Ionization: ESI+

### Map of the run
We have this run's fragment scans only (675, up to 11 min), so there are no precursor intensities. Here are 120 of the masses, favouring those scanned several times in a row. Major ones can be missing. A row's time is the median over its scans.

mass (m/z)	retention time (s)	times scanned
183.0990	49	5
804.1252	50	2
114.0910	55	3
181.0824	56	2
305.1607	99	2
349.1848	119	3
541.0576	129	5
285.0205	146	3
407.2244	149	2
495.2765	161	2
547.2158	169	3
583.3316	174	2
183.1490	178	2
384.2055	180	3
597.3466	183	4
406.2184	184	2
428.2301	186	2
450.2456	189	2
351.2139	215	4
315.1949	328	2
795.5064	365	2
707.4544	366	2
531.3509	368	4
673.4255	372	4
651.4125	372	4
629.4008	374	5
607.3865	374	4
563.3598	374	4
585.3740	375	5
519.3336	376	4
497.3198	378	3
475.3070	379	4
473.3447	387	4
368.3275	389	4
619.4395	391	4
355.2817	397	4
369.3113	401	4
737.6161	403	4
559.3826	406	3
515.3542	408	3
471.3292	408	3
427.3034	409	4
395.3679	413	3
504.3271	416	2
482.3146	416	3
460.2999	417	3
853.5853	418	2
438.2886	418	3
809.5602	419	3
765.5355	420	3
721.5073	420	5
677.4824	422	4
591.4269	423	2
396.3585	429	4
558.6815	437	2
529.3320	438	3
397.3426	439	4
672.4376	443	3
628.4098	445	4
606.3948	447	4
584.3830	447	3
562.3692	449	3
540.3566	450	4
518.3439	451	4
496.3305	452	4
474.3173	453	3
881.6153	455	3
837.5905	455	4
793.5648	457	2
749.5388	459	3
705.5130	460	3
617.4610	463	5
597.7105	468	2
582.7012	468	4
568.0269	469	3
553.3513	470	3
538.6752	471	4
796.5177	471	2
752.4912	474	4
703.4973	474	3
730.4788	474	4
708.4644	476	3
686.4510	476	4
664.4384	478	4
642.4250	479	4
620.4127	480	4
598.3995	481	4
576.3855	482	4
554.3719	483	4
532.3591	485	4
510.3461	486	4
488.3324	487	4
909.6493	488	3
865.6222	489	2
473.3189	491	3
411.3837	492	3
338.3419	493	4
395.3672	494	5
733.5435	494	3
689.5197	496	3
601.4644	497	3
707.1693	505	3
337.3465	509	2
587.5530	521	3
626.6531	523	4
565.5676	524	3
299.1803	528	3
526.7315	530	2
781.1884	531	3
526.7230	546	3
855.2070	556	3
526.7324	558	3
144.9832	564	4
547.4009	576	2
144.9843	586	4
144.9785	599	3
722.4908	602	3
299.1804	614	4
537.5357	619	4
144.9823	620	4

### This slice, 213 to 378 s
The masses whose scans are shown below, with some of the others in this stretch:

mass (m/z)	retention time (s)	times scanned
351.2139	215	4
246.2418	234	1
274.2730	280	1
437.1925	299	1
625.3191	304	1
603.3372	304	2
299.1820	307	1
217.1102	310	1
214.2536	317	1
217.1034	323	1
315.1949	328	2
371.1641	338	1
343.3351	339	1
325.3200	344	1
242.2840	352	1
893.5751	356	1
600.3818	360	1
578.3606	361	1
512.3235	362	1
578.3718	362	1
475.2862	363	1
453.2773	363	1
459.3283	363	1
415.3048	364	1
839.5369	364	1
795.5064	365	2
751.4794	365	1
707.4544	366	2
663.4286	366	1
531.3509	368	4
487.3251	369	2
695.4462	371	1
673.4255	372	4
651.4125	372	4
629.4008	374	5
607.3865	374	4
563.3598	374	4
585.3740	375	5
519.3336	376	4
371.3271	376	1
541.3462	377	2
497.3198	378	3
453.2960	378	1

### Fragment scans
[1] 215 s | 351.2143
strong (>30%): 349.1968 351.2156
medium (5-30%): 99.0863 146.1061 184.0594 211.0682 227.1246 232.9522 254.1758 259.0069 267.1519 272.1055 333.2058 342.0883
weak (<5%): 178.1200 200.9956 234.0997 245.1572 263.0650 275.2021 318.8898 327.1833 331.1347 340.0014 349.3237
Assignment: Ion formula probably C18H32NaO5+. A better scan would help confirm this.

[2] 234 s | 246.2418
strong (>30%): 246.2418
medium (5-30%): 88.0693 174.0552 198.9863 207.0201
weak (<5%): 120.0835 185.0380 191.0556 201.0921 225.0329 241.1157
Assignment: Ion formula probably C14H32NO2+. A better scan would help confirm this.

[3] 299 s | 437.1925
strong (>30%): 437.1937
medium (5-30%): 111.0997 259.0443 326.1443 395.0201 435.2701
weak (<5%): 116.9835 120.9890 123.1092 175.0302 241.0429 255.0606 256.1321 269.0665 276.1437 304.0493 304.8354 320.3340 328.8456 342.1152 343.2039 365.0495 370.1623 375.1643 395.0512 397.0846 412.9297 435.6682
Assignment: Ion formula probably C24H30NaO6+. A better scan would help confirm this.

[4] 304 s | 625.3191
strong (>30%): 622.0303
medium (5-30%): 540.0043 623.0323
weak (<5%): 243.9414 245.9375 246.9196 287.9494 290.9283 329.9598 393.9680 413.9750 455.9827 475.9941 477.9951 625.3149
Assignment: Ion formula probably C30H50NaO12+. Another ion of the same compound would help confirm this. Much of the strong signal is not assigned to this ion.

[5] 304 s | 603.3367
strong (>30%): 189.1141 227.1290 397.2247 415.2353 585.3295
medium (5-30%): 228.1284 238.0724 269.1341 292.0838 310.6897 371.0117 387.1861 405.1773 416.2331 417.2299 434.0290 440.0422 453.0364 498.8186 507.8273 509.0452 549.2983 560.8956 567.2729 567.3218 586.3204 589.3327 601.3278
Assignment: Ion formula probably C30H51O12+. Another ion of the same compound would help confirm this.

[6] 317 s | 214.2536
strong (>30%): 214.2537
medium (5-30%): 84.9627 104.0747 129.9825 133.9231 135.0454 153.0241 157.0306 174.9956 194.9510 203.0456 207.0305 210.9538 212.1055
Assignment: Ion formula probably C14H32N+. A better scan would help confirm this.

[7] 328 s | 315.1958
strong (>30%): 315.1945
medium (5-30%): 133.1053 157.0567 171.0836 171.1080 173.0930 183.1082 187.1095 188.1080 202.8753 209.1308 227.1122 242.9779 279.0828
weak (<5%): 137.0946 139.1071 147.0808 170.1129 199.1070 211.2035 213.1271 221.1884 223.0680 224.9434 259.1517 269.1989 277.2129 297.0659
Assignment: Fragments: 213.1271 C15H17O+, 147.0808 C10H11O+. Ion formula probably C20H27O3+.

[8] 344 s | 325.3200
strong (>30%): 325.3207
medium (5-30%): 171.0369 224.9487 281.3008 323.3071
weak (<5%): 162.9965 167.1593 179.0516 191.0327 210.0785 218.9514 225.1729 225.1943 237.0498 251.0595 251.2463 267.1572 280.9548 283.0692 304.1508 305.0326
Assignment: Ion formula probably C20H41N2O+. A better scan would help confirm this.

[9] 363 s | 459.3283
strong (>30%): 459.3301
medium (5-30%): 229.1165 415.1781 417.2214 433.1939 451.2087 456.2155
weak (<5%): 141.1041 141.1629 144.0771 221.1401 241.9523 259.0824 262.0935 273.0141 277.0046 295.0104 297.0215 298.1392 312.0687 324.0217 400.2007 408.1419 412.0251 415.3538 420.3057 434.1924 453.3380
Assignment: Composition C23H48NaO7+; not identified further. Another ion of the same compound would help confirm this.

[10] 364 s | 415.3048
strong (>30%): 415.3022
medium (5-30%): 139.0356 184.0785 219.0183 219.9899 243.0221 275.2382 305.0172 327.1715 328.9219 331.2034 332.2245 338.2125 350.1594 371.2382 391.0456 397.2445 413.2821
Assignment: Ion formula probably C21H44NaO6+. Another ion of the same compound would help confirm this.

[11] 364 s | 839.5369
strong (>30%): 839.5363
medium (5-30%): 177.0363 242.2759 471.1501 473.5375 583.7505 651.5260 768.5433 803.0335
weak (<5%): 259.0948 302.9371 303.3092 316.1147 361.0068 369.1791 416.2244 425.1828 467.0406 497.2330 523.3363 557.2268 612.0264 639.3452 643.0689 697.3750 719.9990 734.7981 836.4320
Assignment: Ion formula probably C40H80NaO16+. Another ion of the same compound would help confirm this.

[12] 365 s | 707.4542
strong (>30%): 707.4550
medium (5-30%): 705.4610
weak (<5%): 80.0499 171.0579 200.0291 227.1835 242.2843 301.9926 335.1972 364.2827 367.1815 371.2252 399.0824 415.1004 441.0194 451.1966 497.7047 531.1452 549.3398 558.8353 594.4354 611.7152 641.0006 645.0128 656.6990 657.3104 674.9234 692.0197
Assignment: Ion formula probably C34H68NaO13+. A better scan would help confirm this.

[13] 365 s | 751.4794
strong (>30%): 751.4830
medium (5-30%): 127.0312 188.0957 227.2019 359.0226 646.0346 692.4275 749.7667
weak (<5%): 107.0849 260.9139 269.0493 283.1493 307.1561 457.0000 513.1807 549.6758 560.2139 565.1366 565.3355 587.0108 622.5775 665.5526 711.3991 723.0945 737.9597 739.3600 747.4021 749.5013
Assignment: Ion formula probably C36H72NaO14+. A better scan would help confirm this.

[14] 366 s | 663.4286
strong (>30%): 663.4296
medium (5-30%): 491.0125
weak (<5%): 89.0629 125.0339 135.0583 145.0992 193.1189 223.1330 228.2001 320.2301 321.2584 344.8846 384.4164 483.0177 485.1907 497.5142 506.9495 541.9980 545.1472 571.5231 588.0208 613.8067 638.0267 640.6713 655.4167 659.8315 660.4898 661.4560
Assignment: Ion formula probably C32H64NaO12+. Another ion of the same compound would help confirm this.

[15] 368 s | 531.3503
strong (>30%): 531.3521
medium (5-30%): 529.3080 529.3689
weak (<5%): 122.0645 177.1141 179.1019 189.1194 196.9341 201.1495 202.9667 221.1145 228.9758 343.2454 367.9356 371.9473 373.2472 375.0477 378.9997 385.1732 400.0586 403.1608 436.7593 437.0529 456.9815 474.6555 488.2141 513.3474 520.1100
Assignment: Composition C26H52NaO9+; not identified further. Another ion of the same compound would help confirm this.

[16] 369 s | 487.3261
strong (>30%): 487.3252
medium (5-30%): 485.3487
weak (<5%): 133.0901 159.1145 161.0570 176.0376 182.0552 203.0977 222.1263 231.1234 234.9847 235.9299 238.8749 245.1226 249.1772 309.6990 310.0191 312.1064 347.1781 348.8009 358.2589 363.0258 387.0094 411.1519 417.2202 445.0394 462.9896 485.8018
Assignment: Ion formula probably C24H48NaO8+. Another ion of the same compound would help confirm this.

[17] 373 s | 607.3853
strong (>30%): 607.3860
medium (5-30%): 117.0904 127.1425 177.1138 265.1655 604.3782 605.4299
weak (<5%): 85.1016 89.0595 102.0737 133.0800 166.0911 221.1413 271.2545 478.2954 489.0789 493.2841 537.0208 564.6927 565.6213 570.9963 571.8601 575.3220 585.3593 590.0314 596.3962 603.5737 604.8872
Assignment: By mass alone: 89.0595 C4H9O2+, 85.1016 C6H13+. Possible markers: 89.0595 (polyethylene glycol unit).

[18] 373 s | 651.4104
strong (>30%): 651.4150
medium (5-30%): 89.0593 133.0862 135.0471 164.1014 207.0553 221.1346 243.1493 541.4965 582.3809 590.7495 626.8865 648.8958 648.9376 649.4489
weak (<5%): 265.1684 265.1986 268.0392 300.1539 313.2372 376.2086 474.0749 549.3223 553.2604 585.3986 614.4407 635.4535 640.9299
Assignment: By mass alone: 133.0862 C6H13O3+, 89.0593 C4H9O2+. Possible markers: 133.0862 (polyethylene glycol unit), 89.0593 (polyethylene glycol unit).

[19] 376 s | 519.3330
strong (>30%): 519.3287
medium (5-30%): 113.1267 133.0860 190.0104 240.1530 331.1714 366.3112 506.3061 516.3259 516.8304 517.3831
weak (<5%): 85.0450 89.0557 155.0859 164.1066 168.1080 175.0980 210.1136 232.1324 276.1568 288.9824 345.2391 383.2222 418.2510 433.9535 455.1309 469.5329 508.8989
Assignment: By mass alone: 164.1066 C10H14NO+, 155.0859 C12H11+, 133.0860 C6H13O3+. Possible markers: 133.0860 (polyethylene glycol unit).

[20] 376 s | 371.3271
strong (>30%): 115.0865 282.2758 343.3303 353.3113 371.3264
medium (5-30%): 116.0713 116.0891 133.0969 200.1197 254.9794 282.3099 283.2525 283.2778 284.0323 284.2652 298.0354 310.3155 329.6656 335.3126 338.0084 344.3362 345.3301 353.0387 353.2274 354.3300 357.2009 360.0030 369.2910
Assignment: Ion formula probably C21H43N2O3+. A better scan would help confirm this.

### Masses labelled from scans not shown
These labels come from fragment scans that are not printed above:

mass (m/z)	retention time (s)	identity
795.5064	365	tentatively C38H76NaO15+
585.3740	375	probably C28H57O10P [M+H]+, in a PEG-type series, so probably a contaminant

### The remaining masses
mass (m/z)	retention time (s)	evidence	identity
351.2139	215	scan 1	tentatively C18H32NaO5+
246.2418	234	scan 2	tentatively C14H32NO2+
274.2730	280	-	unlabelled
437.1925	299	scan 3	tentatively C24H30NaO6+
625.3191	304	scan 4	tentatively C30H50NaO12+ (the spectrum may be mixed)
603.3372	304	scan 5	tentatively C30H51O12+
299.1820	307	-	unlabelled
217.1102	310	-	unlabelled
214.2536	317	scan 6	tentatively C14H32N+
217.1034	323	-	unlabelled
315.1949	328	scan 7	tentatively C20H27O3+
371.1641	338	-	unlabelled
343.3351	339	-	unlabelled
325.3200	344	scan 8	tentatively C20H41N2O+
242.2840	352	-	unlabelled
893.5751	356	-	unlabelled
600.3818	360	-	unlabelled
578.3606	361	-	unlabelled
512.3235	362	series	likely a PEG-type polymer or detergent, in a series with steps of C2H4O
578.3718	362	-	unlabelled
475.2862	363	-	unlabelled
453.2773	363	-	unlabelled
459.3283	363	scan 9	probably C23H48NaO7+
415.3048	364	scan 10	tentatively C21H44NaO6+
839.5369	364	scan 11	tentatively C40H80NaO16+
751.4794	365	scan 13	tentatively C36H72NaO14+
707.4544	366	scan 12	tentatively C34H68NaO13+
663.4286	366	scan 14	tentatively C32H64NaO12+
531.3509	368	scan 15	probably C26H52NaO9+
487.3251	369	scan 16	tentatively C24H48NaO8+
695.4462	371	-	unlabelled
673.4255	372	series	likely a PEG-type polymer or detergent, in a series with steps of C2H4O
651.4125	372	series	likely a PEG-type polymer or detergent, in a series with steps of C2H4O
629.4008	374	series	likely a PEG-type polymer or detergent, in a series with steps of C2H4O
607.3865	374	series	likely a PEG-type polymer or detergent, in a series with steps of C2H4O
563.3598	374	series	likely a PEG-type polymer or detergent, in a series with steps of C2H4O
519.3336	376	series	likely a PEG-type polymer or detergent, in a series with steps of C2H4O
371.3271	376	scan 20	tentatively C21H43N2O3+
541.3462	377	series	likely a PEG-type polymer or detergent, in a series with steps of C2H4O
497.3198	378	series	likely a PEG-type polymer or detergent, in a series with steps of C2H4O
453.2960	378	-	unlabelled